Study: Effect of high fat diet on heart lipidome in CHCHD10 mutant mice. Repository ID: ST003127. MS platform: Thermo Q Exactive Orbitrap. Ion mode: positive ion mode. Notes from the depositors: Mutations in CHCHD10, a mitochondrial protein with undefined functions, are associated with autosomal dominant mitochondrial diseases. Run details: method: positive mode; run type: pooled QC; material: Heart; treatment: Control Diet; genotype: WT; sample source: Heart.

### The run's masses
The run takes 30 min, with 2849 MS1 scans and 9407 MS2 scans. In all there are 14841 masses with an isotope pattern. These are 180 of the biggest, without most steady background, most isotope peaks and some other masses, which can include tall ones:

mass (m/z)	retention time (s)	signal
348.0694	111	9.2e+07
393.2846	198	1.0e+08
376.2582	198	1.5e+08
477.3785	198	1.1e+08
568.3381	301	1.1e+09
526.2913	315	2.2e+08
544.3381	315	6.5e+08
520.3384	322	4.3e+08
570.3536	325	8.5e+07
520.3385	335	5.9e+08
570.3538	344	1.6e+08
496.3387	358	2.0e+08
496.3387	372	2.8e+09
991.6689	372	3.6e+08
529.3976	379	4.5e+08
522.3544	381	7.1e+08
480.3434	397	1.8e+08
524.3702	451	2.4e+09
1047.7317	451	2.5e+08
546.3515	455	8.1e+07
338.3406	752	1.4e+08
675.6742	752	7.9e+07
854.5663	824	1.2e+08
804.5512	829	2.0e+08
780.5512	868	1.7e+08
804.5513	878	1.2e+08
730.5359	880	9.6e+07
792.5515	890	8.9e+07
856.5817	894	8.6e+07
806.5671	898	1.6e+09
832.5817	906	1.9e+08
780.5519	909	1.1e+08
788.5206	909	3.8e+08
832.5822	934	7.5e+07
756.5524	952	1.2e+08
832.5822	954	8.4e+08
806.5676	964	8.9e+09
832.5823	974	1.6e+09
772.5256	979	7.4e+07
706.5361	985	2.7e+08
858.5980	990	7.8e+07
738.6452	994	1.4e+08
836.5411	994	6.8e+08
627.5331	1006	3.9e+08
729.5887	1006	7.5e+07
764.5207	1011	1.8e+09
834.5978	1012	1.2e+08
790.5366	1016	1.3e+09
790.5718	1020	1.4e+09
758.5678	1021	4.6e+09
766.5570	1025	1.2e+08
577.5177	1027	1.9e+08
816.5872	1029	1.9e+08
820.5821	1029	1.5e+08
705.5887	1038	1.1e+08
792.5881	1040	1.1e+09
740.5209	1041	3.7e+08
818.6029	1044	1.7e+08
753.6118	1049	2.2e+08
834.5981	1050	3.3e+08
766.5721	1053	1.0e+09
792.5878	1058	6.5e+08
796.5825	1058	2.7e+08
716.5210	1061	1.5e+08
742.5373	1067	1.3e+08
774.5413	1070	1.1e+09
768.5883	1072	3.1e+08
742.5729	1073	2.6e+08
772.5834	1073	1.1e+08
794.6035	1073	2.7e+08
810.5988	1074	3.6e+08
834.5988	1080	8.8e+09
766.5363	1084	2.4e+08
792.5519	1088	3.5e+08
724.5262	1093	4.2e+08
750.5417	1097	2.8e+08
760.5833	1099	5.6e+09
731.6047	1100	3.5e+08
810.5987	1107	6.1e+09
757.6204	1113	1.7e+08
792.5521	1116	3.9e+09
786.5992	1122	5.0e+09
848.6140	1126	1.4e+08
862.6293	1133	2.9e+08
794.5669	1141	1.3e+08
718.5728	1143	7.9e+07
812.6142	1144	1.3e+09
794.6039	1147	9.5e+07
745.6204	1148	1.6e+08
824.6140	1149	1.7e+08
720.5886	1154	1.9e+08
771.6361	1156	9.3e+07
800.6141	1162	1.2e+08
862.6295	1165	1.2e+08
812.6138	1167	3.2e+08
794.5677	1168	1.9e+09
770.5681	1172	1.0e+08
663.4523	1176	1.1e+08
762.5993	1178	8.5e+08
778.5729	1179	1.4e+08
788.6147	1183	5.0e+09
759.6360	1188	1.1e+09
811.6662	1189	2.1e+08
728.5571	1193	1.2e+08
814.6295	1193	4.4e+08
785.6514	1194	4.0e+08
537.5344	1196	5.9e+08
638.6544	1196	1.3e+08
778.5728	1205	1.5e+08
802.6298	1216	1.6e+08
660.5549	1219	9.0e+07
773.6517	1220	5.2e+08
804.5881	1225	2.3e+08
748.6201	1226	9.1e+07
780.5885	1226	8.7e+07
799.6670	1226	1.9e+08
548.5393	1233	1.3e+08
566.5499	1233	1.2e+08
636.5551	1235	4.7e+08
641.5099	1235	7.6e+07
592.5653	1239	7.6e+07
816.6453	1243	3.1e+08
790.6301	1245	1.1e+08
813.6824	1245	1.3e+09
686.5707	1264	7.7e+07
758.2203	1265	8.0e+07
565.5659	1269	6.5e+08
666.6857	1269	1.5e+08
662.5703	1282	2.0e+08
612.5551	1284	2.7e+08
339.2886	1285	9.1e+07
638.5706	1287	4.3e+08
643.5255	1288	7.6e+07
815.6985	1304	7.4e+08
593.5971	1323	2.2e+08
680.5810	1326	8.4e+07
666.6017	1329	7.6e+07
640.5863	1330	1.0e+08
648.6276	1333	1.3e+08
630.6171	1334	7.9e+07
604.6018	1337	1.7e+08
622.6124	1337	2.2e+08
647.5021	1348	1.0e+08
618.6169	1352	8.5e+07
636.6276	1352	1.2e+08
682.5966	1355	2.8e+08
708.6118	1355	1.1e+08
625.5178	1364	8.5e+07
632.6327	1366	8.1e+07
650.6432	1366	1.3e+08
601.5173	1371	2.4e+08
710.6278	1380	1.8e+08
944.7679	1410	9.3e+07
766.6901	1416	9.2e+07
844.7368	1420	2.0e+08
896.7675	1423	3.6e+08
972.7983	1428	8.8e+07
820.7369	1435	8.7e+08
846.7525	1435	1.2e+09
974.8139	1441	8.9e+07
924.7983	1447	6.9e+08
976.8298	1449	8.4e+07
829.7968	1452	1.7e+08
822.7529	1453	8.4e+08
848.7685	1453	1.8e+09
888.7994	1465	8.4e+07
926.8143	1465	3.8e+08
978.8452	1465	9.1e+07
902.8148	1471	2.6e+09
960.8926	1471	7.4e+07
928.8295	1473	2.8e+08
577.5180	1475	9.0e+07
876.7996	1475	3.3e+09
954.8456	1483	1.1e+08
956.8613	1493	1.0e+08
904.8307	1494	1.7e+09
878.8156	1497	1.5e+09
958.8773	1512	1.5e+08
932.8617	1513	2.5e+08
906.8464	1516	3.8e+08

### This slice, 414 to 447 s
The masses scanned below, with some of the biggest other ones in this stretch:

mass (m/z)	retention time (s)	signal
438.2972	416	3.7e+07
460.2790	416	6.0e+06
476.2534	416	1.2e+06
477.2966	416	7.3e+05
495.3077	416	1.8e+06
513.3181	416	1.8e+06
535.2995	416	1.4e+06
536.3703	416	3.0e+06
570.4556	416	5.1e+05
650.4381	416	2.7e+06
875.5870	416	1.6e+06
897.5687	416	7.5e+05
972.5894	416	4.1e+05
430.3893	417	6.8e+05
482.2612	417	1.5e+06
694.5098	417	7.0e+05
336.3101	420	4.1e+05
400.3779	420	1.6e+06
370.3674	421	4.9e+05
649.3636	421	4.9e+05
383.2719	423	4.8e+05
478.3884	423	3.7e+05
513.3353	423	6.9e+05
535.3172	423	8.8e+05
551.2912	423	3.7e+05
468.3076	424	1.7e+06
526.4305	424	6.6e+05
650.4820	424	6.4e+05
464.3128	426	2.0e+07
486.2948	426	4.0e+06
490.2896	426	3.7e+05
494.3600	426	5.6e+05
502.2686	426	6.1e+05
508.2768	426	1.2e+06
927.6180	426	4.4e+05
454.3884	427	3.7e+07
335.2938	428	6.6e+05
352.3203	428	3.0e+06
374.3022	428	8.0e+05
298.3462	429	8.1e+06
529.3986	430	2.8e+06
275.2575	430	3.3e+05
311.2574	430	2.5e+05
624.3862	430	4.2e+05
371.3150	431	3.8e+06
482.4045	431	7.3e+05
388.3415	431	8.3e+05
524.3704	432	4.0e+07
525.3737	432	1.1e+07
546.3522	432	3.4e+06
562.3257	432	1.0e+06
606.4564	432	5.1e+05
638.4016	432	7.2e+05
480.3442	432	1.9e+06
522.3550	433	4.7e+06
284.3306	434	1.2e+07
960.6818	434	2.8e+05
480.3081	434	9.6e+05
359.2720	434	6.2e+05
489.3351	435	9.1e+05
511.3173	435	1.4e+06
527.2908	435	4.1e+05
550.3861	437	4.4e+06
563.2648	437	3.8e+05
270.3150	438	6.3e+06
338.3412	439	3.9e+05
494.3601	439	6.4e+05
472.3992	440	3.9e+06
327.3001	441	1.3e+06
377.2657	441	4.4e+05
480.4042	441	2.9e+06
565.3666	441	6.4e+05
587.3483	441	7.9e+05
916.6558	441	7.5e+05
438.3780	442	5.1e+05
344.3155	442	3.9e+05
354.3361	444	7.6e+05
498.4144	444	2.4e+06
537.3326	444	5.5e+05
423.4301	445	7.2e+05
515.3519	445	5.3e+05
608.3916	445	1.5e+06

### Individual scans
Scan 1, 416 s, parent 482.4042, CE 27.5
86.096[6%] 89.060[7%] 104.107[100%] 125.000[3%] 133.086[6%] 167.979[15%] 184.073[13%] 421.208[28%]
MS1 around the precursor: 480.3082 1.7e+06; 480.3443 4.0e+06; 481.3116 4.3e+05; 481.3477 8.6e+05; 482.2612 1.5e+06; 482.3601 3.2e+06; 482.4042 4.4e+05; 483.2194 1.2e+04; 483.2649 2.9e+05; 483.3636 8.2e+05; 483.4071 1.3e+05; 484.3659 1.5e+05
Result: Tentative composition C25H56NO7+. The spectrum may be mixed.

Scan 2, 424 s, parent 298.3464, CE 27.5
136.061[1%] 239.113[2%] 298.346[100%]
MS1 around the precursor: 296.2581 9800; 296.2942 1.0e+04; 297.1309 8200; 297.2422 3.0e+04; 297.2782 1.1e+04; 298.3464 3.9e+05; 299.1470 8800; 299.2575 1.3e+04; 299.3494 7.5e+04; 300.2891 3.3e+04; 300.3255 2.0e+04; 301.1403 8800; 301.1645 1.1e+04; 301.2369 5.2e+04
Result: Tentative composition C20H44N+.

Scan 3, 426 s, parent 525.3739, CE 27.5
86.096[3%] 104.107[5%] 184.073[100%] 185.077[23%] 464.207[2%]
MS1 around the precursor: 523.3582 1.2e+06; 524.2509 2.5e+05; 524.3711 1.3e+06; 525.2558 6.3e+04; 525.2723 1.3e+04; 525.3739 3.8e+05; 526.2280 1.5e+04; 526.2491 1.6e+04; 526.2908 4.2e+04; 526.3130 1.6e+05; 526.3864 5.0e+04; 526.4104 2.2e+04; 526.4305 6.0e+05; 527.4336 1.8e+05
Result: The ion is C26H55NO7P+. Likely class: Glycerophospholipids. What was isolated is the M+1 isotope of that ion.

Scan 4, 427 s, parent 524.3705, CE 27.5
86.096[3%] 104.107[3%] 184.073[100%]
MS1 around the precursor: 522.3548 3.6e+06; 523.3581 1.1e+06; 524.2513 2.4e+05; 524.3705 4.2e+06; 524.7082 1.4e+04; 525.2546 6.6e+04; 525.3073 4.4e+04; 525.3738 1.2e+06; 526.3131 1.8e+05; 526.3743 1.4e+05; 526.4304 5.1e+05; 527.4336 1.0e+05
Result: The ion is C26H55NO7P+. Likely class: Glycerophospholipids.

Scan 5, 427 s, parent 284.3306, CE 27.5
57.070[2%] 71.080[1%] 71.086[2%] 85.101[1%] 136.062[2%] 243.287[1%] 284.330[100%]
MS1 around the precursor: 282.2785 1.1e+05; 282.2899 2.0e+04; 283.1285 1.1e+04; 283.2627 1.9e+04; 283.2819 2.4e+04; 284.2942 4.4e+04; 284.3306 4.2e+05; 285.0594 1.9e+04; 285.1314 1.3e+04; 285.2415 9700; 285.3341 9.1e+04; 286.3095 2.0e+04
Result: The ion is C19H42N+. Likely class: Organonitrogen compounds.
Peaks: 284.330 C19H42N+ precursor; 85.101 C6H13+; 71.086 C5H11+; 57.070 C4H9+

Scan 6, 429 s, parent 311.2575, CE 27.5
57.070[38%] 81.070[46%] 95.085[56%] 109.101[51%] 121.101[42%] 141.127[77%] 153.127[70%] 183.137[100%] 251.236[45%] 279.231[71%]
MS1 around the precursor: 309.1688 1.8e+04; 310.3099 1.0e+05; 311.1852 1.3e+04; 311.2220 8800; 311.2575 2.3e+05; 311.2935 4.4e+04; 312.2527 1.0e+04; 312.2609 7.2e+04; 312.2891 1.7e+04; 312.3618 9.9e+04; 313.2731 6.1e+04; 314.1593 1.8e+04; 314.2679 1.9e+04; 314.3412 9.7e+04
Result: Ion C19H35O3+, likely [M+H]+ of C19H34O3; structure open.
Peaks: 279.231 C18H31O2+ loss of CH4O; 251.236 C17H31O+ loss of C2H4O2; 183.137 C11H19O2+; 153.127 C10H17O+; 141.127 C9H17O+; 121.101 C9H13+; 109.101 C8H13+; 95.085 C7H11+; 81.070 C6H9+; 57.070 C4H9+

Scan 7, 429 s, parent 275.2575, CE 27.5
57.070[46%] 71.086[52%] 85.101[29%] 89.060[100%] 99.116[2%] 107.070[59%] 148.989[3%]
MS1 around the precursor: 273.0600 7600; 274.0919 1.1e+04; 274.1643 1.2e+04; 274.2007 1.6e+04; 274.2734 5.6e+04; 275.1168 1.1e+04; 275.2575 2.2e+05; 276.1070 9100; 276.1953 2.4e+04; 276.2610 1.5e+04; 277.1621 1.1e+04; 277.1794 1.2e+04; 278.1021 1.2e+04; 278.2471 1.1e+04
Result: [M+H]+ of C16H34O3; probably 2-(2-dodecoxyethoxy)ethanol, CCCCCCCCCCCCOCCOCCO or a near isomer. Likely class: Organooxygen compounds.
Peaks: 107.070 C4H11O3+; 85.101 C6H13+; 71.086 C5H11+; 57.070 C4H9+

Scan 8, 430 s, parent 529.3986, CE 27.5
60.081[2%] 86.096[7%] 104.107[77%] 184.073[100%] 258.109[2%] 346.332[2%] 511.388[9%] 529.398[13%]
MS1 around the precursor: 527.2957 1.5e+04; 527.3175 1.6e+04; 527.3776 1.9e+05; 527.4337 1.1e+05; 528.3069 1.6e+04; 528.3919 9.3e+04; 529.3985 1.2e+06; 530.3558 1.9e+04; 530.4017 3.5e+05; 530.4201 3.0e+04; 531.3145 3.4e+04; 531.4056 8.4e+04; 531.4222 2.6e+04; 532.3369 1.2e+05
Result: Level 4: C32H53N2O4+.
Peaks: 529.398 C32H53N2O4+ precursor; 511.388 C32H51N2O3+ loss of H2O; 104.107 C5H14NO+; 86.096 C5H12N+

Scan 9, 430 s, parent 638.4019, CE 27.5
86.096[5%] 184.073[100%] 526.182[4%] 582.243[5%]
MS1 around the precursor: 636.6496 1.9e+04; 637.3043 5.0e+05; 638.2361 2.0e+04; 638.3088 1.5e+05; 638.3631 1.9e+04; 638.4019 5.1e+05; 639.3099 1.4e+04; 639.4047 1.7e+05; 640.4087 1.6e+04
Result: Tentatively the lipid PC 23:1;O2 (C31H60NO10P, [M+H]+).
Peaks: 86.096 C5H12N+

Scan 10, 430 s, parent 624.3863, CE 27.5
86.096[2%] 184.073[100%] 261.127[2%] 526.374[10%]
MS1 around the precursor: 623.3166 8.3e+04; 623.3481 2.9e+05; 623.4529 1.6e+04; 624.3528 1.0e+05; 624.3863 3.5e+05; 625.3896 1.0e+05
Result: The ion is C30H59NO10P+. Likely class: Glycerophospholipids.
Peaks: 526.374 C29H52NO7+

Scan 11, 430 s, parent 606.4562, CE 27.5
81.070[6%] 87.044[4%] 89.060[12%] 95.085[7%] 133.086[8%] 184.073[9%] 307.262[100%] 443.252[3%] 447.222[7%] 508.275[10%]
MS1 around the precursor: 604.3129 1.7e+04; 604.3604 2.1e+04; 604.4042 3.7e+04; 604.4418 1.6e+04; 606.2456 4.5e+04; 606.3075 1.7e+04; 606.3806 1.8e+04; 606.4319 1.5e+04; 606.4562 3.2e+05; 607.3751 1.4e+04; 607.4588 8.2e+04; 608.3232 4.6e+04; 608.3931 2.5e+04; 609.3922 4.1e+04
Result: Ion C32H64NO9+, likely [M+NH4]+ of C32H60O9; structure open. Likely class: Fatty Acyls.
Ranked candidates for C32H60O9 [M+NH4]+: CCCCCC=CCC=CCCCCCCCC(=O)OCCOCCOCCOCCOCCOCCOCCO (in silico) 18%; not listed 82%
Peaks: 307.262 C20H35O2+; 95.085 C7H11+; 81.070 C6H9+

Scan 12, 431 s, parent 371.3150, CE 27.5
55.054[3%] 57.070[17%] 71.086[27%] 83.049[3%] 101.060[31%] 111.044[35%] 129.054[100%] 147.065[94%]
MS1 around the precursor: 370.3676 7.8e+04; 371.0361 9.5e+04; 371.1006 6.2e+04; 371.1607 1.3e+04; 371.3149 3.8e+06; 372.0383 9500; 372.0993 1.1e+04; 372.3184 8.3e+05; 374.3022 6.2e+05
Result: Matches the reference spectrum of Di(2-ethylhexyl) adipate. Formula C22H42O4, ion [M+H]+, structure CCCCC(CC)COC(=O)CCCCC(=O)OCC(CC)CCCC. Class: Lipids and lipid-like molecules > Fatty Acyls.
Peaks: 147.065 C6H11O4+; 129.054 C6H9O3+; 111.044 C6H7O2+; 101.060 C5H9O2+; 71.086 C5H11+; 57.070 C4H9+ (piece *CCCC); 55.054 C4H7+

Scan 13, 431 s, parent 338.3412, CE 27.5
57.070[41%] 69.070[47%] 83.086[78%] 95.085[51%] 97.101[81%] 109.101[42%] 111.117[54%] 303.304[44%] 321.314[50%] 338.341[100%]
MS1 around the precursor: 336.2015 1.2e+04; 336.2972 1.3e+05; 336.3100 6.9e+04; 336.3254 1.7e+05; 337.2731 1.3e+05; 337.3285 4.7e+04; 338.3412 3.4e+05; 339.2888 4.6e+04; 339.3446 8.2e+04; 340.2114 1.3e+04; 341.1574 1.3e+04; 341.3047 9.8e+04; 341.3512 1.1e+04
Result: Ion C22H44NO+, likely [M+H]+ of C22H43NO; structure open. Likely class: Fatty Acyls.
Peaks: 338.341 C22H44NO+ precursor; 321.314 C22H41O+ loss of NH3; 303.304 C22H39+ loss of H2O + NH3; 111.117 C8H15+; 109.101 C8H13+; 97.101 C7H13+; 95.085 C7H11+; 83.086 C6H11+; 69.070 C5H9+; 57.070 C4H9+

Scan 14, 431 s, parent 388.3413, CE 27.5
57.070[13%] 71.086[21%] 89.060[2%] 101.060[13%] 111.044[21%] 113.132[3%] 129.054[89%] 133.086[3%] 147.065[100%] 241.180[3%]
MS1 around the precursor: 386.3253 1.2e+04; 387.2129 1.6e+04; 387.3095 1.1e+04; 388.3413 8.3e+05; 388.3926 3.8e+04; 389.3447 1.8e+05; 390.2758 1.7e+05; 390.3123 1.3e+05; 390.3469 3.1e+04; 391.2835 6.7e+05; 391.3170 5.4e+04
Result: The ion is C22H46NO4+. Likely class: Fatty Acyls.
Peaks: 147.065 C6H11O4+; 129.054 C6H9O3+; 111.044 C6H7O2+; 101.060 C5H9O2+; 71.086 C5H11+; 57.070 C4H9+

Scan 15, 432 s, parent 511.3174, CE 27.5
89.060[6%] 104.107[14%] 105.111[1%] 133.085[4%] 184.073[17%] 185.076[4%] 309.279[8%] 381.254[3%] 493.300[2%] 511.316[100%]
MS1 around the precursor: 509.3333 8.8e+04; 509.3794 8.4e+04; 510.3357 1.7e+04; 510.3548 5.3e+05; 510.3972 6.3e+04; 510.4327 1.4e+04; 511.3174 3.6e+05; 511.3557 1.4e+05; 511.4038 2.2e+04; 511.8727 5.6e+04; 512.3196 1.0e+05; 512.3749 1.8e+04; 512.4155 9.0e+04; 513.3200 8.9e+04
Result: Small ions: 133.085 C6H13O3+, 104.107 C5H14NO+, 89.060 C4H9O2+. Often a marker: 133.085 (polyethylene glycol unit), 104.107 (choline), 89.060 (polyethylene glycol unit); isomers are possible.

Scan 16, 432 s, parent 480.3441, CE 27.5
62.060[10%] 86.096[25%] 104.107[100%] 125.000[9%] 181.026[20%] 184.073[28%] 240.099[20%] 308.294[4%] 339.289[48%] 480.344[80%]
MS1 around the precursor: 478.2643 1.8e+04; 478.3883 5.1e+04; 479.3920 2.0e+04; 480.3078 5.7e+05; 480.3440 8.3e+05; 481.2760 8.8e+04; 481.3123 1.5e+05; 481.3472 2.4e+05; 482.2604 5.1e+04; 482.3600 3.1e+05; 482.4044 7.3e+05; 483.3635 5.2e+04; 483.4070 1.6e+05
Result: Ion C24H51NO6P+, likely [M+H]+ of C24H50NO6P; structure open. Likely class: Glycerophospholipids.
Peaks: 480.344 C24H51NO6P+ precursor; 339.289 C21H39O3+; 240.099 C8H19NO5P+; 181.026 C5H10O5P+; 125.000 C2H6O4P+; 104.107 C5H14NO+; 86.096 C5H12N+; 62.060 C2H8NO+

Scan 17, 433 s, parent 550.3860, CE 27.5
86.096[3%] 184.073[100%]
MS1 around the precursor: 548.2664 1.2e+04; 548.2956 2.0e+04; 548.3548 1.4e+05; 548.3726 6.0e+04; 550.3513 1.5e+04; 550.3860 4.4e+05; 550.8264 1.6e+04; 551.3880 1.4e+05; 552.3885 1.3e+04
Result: Lipid LPC 20:1 (C28H56NO7P, [M+H]+); chains and positions are not fixed.

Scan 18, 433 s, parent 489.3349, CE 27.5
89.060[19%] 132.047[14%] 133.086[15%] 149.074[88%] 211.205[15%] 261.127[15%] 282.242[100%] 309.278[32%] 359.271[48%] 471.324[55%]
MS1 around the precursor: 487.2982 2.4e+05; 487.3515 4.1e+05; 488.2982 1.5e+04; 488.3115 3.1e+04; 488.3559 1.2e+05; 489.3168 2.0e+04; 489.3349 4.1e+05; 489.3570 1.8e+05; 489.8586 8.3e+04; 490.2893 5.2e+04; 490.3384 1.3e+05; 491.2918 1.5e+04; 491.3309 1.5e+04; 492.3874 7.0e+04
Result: Ion C25H49N2O5S+, likely [M+H]+ of C25H48N2O5S; structure open.
Ranked candidates for C25H48N2O5S [M+H]+: CCCCCCCCCCCCCC(=O)SCCNC(=O)CCNC(=O)C(O)C(C)(C)CO (in silico) 11%; CCCCCCCCCCCCCC(=O)N(CCC(=O)NCCS)C(=O)C(O)C(C)(C)CO 11%; not listed 78%
Peaks: 471.324 C25H47N2O4S+ loss of H2O; 359.271 C19H39N2O2S+; 309.278 C20H37O2+; 282.242 C17H32NO2+; 211.205 C14H27O+; 149.074 C5H13N2OS+; 132.047 C5H10NOS+

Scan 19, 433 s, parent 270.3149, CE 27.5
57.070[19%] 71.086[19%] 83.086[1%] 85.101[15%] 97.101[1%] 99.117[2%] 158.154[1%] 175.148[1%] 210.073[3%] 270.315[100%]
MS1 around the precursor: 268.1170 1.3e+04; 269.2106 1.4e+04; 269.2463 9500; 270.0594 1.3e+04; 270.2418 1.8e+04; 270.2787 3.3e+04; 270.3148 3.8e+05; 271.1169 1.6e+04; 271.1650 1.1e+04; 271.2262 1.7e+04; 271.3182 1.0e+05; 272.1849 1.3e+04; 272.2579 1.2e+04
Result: The ion is C18H40N+. Likely class: Organonitrogen compounds.
Peaks: 270.315 C18H40N+ precursor; 99.117 C7H15+; 97.101 C7H13+; 85.101 C6H13+; 71.086 C5H11+; 57.070 C4H9+

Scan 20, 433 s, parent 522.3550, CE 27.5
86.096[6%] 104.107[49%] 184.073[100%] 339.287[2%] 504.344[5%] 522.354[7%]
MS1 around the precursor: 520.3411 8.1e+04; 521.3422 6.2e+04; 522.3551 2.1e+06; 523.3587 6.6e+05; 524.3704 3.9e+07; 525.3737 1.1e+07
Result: Fragments are those of a lysophosphatidylcholine. Mass fits LPC 18:1, C26H52NO7P, as [M+H]+.
Peaks: 522.354 C26H53NO7P+ precursor; 504.344 C26H51NO6P+ loss of H2O; 104.107 C5H14NO+; 86.096 C5H12N+

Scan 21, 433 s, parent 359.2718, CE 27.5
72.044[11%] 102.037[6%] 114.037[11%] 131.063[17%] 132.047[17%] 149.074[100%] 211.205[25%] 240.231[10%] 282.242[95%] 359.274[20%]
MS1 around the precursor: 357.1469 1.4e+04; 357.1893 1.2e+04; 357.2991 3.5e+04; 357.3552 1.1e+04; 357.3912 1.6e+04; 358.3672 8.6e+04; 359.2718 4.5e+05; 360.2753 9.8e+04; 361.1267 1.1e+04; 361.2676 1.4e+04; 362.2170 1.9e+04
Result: Ion C19H39N2O2S+, likely [M+H]+ of C19H38N2O2S; structure open.
Ranked candidates for C19H38N2O2S [M+H]+: CCCCCCCCCCCCCC(=O)NCCC(=O)NCCS (in silico) 20%; not listed 80%
Peaks: 359.274 C19H39N2O2S+ precursor; 282.242 C17H32NO2+ loss of C2H7NS; 240.231 C15H30NO+; 211.205 C14H27O+; 149.074 C5H13N2OS+; 132.047 C5H10NOS+; 131.063 C5H11N2S+; 114.037 C5H8NS+; 102.037 C4H8NS+; 72.044 C3H6NO+

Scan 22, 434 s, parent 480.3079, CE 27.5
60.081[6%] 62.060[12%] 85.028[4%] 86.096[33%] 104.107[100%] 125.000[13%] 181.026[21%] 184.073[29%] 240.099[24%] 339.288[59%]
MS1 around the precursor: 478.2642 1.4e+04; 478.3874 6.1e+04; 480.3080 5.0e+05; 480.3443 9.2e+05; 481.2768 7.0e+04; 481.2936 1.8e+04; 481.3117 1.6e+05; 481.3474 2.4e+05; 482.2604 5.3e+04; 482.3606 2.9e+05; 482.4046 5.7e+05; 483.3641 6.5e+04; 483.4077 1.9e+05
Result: The ion is C23H47NO7P+. Likely class: Glycerophospholipids.
Peaks: 339.288 C21H39O3+; 240.099 C8H19NO5P+; 181.026 C5H10O5P+; 125.000 C2H6O4P+; 104.107 C5H14NO+; 86.096 C5H12N+; 85.028 C4H5O2+; 62.060 C2H8NO+; 60.081 C3H10N+

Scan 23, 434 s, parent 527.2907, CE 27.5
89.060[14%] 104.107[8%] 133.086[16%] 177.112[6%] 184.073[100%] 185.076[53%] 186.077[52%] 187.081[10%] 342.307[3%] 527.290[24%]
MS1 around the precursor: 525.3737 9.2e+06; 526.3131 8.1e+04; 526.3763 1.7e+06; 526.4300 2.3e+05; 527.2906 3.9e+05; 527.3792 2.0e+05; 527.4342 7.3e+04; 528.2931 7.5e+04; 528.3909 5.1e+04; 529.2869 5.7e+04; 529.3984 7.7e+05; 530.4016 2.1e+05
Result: Appears at about the same time as scan 18, and together they fit one molecule, C25H48N2O5S, as [M+H]+ there and [M+K]+ here. Going by this scan only: Small ions: 133.086 C6H13O3+, 104.107 C5H14NO+, 89.060 C4H9O2+. Often a marker: 133.086 (polyethylene glycol unit); isomers are possible.

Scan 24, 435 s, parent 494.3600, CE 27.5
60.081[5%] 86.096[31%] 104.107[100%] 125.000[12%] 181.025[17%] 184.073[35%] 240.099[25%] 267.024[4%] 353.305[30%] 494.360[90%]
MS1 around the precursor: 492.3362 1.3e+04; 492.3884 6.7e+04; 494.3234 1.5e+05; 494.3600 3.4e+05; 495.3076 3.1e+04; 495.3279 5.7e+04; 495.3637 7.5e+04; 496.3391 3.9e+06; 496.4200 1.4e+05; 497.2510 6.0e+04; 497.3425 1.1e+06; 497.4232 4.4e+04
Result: Ion C25H53NO6P+, likely [M+H]+ of C25H52NO6P; structure open. Likely class: Glycerophospholipids.
Peaks: 494.360 C25H53NO6P+ precursor; 353.305 C22H41O3+; 240.099 C8H19NO5P+; 181.025 C5H10O5P+; 125.000 C2H6O4P+; 104.107 C5H14NO+; 86.096 C5H12N+; 60.081 C3H10N+

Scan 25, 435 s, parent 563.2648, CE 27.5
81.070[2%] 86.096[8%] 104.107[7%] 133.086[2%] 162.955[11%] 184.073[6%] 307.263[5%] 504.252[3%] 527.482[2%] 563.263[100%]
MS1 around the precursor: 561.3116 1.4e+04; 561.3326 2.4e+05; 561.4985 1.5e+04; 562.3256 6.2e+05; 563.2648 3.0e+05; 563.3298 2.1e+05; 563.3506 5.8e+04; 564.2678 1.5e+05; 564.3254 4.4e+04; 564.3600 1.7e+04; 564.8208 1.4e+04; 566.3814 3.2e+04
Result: Small ions: 133.086 C6H13O3+, 104.107 C5H14NO+, 86.096 C5H12N+, 81.070 C6H9+. Often a marker: 104.107 (choline); isomers are possible.

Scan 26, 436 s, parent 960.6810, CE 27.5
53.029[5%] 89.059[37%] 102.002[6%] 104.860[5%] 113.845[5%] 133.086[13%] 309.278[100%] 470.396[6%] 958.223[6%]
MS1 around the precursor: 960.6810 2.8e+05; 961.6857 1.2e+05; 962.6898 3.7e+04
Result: Small ions: 133.086 C6H13O3+, 89.059 C4H9O2+. Often a marker: 89.059 (polyethylene glycol unit); isomers are possible.

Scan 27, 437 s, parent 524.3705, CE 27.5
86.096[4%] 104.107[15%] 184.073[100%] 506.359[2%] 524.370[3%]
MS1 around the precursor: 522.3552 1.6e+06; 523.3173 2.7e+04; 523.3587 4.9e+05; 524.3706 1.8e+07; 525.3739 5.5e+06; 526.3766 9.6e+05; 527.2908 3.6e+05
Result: Level 3: LPC 18:0 | C26H54NO7P | [M+H]+.
Peaks: 524.370 C26H55NO7P+ precursor; 104.107 C5H14NO+

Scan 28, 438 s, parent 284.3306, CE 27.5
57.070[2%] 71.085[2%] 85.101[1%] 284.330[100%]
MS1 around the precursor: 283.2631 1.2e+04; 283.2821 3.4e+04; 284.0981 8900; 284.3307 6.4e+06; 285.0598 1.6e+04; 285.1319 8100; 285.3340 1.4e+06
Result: The ion is C19H42N+. Likely class: Organonitrogen compounds.
Peaks: 284.330 C19H42N+ precursor; 85.101 C6H13+; 71.085 C5H11+; 57.070 C4H9+

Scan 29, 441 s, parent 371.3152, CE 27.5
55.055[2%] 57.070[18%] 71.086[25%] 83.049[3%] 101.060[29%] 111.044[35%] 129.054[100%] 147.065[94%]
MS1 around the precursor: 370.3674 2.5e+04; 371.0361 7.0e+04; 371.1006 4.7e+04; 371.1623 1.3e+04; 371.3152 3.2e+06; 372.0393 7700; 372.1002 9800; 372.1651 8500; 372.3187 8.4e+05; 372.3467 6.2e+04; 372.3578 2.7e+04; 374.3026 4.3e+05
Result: Di(2-ethylhexyl) adipate, C22H42O4, [M+H]+, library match (level 2). SMILES CCCCC(CC)COC(=O)CCCCC(=O)OCC(CC)CCCC. Class: Fatty Acyls.
Peaks: 147.065 C6H11O4+; 129.054 C6H9O3+; 111.044 C6H7O2+; 101.060 C5H9O2+; 71.086 C5H11+; 57.070 C4H9+ (piece *CCCC); 55.055 C4H7+

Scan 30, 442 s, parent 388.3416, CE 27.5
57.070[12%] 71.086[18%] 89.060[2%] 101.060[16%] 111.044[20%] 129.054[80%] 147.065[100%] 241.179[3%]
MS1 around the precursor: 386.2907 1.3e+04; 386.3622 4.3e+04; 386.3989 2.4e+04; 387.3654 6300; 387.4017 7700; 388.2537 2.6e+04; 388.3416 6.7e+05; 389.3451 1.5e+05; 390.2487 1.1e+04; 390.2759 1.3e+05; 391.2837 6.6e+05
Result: The ion is C22H46NO4+. Likely class: Fatty Acyls.
Peaks: 147.065 C6H11O4+; 129.054 C6H9O3+; 111.044 C6H7O2+; 101.060 C5H9O2+; 71.086 C5H11+; 57.070 C4H9+

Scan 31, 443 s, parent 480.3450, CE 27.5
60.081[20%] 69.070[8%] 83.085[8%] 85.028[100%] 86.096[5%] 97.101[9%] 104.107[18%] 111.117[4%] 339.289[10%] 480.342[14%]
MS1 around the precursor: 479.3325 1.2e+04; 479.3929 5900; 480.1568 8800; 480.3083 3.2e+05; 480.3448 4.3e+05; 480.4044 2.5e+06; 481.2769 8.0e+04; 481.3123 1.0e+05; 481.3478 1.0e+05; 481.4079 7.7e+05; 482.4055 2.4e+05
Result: Candidate ion formulas, none certain: C24H51NO6P+, score 0.52. The first would be C24H50NO6P as [M+H]+. Under C24H51NO6P+: fragment formulas: 339.289 C21H39O3+, 111.117 C8H15+, 104.107 C5H14NO+, 97.101 C7H13+, 86.096 C5H12N+, 85.028 C4H5O2+, 83.085 C6H11+, 69.070 C5H9+, 60.081 C3H10N+. The spectrum may be mixed.

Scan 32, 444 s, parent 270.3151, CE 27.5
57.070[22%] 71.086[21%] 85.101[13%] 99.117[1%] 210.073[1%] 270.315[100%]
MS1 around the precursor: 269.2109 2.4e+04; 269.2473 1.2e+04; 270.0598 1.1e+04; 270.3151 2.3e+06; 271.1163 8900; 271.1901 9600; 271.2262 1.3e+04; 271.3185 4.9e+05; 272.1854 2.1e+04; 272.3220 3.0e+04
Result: The ion is C18H40N+. Likely class: Organonitrogen compounds.
Peaks: 270.315 C18H40N+ precursor; 99.117 C7H15+; 85.101 C6H13+; 71.086 C5H11+; 57.070 C4H9+

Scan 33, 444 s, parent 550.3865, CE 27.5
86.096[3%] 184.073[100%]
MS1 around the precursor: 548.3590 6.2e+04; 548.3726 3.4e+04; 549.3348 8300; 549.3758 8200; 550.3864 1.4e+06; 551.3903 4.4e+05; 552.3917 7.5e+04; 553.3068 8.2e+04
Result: Lipid LPC 20:1 (C28H56NO7P, [M+H]+); chains and positions are not fixed.

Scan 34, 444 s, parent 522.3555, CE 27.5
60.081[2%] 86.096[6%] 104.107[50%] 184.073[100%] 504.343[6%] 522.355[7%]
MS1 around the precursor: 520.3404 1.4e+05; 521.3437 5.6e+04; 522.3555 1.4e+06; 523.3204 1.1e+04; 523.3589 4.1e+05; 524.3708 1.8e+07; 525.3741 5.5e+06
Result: [M+H]+ of LPC 18:1, C26H52NO7P (rule-based lipid annotation).
Peaks: 522.355 C26H53NO7P+ precursor; 504.343 C26H51NO6P+ loss of H2O; 104.107 C5H14NO+; 86.096 C5H12N+

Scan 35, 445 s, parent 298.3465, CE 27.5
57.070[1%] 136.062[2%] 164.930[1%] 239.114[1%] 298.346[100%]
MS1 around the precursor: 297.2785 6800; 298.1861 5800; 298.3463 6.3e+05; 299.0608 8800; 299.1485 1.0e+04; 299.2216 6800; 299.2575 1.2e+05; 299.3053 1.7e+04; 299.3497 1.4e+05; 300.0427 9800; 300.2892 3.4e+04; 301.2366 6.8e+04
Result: Tentative composition C20H44N+. A better scan would help confirm this.

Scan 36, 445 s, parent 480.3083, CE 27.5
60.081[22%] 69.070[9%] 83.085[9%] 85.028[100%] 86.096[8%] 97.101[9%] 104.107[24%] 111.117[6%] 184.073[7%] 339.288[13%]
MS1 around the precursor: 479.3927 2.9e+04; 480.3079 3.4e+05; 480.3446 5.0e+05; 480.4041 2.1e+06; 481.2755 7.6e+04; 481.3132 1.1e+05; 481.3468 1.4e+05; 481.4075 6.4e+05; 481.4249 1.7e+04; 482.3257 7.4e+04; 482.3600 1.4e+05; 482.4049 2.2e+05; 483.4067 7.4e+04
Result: The ion is C23H47NO7P+. Likely class: Glycerophospholipids. A better scan would help confirm this. The spectrum may be mixed.
Peaks: 339.288 C21H39O3+; 111.117 C8H15+; 104.107 C5H14NO+; 97.101 C7H13+; 86.096 C5H12N+; 85.028 C4H5O2+; 83.085 C6H11+; 69.070 C5H9+; 60.081 C3H10N+

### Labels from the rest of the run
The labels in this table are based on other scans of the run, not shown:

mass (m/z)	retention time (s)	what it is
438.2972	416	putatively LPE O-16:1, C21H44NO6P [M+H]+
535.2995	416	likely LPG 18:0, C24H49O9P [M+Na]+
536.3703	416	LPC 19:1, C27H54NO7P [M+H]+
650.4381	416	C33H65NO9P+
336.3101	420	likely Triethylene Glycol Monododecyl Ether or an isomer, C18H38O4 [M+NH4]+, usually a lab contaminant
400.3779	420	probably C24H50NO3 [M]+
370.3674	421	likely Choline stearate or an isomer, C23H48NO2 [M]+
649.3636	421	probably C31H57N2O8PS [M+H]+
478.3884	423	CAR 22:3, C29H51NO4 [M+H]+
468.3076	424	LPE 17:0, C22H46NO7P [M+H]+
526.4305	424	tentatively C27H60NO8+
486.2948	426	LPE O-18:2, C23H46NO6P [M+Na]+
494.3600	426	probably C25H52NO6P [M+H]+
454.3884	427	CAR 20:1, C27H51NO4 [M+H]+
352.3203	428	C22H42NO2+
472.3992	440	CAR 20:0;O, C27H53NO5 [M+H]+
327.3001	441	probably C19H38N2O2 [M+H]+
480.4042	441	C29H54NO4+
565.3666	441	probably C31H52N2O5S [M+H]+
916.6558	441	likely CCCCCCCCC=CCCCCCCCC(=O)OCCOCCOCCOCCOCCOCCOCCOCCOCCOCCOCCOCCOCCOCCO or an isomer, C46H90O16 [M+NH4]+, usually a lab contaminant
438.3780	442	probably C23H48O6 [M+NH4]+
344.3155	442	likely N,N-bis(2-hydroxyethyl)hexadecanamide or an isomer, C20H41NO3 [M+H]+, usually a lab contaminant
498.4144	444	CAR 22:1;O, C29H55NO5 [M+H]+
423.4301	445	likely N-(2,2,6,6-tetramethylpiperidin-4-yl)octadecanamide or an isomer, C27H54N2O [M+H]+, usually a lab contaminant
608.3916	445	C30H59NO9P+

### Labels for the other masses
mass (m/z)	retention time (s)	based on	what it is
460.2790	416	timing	probably [M+Na]+ of the molecule that gives 438.2972 (putatively LPE O-16:1)
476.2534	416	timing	probably [M+K]+ of the molecule that gives 438.2972 (putatively LPE O-16:1)
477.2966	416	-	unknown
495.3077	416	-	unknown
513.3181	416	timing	probably [M+H]+ of the molecule that gives 535.2995 (likely LPG 18:0)
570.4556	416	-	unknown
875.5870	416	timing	probably [2M+H]+ of the molecule that gives 438.2972 (putatively LPE O-16:1)
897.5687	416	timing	probably [2M+Na]+ of the molecule that gives 438.2972 (putatively LPE O-16:1)
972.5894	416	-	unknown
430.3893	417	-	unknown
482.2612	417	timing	probably [M+2Na-H]+ of the molecule that gives 438.2972 (putatively LPE O-16:1)
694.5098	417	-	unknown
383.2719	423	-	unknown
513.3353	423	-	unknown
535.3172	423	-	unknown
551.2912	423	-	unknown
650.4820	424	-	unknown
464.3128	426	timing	probably [M+H]+ of the molecule that gives 486.2948 (LPE O-18:2)
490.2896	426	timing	probably [M+Na]+ of the molecule that gives 468.3076 (LPE 17:0)
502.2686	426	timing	probably [M+K]+ of the molecule that gives 486.2948 (LPE O-18:2)
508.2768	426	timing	probably [M+2Na-H]+ of the molecule that gives 486.2948 (LPE O-18:2)
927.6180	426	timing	probably [2M+H]+ of the molecule that gives 486.2948 (LPE O-18:2)
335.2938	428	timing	probably [M+H-NH3]+ of the molecule that gives 352.3203 (C22H41NO2)
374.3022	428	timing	probably [M+Na]+ of the molecule that gives 352.3203 (C22H41NO2)
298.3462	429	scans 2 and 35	tentatively C20H44N+
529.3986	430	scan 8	C32H53N2O4+
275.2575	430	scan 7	likely 2-(2-dodecoxyethoxy)ethanol or an isomer, C16H34O3 [M+H]+, usually a lab contaminant
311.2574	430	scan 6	probably C19H34O3 [M+H]+
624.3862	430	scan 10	C30H59NO10P+
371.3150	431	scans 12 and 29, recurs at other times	putatively Di(2-ethylhexyl) adipate, C22H42O4 [M+H]+, usually a lab contaminant (perhaps background, or a peak's tail)
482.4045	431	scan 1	tentatively C25H56NO7+ (the spectrum may be mixed)
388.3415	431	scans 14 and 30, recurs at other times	C22H46NO4+ (perhaps background, or a peak's tail)
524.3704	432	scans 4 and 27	LPC 18:0, C26H54NO7P [M+H]+
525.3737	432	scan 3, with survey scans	probably an isotope peak of 524.3704
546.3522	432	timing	probably [M+Na]+ of the molecule that gives 524.3704 (LPC 18:0)
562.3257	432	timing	probably [M+K]+ of the molecule that gives 524.3704 (LPC 18:0)
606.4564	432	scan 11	probably C32H60O9 [M+NH4]+
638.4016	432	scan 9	tentatively PC 23:1;O2, C31H60NO10P [M+H]+
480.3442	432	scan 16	probably C24H50NO6P [M+H]+
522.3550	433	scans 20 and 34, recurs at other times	LPC 18:1, C26H52NO7P [M+H]+ (perhaps background, or a peak's tail)
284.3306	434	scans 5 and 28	C19H42N+
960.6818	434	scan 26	unknown
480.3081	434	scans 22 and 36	C23H47NO7P+
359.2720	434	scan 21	probably C19H38N2O2S [M+H]+
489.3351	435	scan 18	probably C25H48N2O5S [M+H]+
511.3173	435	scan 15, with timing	probably [M+Na]+ of the molecule that gives 489.3351 (C25H48N2O5S)
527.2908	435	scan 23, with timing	probably [M+K]+ of the molecule that gives 489.3351 (C25H48N2O5S)
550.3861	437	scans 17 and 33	LPC 20:1, C28H56NO7P [M+H]+
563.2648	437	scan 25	unknown
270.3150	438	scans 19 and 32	C18H40N+
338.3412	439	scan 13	probably C22H43NO [M+H]+
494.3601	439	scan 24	probably C25H52NO6P [M+H]+
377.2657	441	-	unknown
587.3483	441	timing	probably [M+Na]+ of the molecule that gives 565.3666 (C31H52N2O5S)
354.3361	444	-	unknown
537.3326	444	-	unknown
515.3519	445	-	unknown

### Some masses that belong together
- At 416 s, 6 masses probably come from one molecule, putatively LPE O-16:1 (C21H44NO6P): 438.2972 [M+H]+, 460.2790 [M+Na]+, 476.2534 [M+K]+, 482.2612 [M+2Na-H]+, 875.5870 [2M+H]+ and 897.5687 [2M+Na]+.
- At 416 s, 2 masses probably come from one molecule, likely LPG 18:0 (C24H49O9P): 535.2995 [M+Na]+ and 513.3181 [M+H]+.
- At 424 s, 2 masses probably come from one molecule, LPE 17:0 (C22H46NO7P): 468.3076 [M+H]+ and 490.2896 [M+Na]+.
- At 426 s, 5 masses probably come from one molecule, LPE O-18:2 (C23H46NO6P): 486.2948 [M+Na]+, 464.3128 [M+H]+, 502.2686 [M+K]+, 508.2768 [M+2Na-H]+ and 927.6180 [2M+H]+.
- At 428 s, 3 masses probably come from one molecule, C22H41NO2: 352.3203 [M+H]+, 374.3022 [M+Na]+ and 335.2938 [M+H-NH3]+.
- At 432 s, 3 masses probably come from one molecule, LPC 18:0 (C26H54NO7P): 524.3704 [M+H]+, 546.3522 [M+Na]+ and 562.3257 [M+K]+.
- At 435 s, 3 masses probably come from one molecule, C25H48N2O5S: 489.3351 [M+H]+, 511.3173 [M+Na]+ and 527.2908 [M+K]+.
- At 441 s, 2 masses probably come from one molecule, C31H52N2O5S: 565.3666 [M+H]+ and 587.3483 [M+Na]+.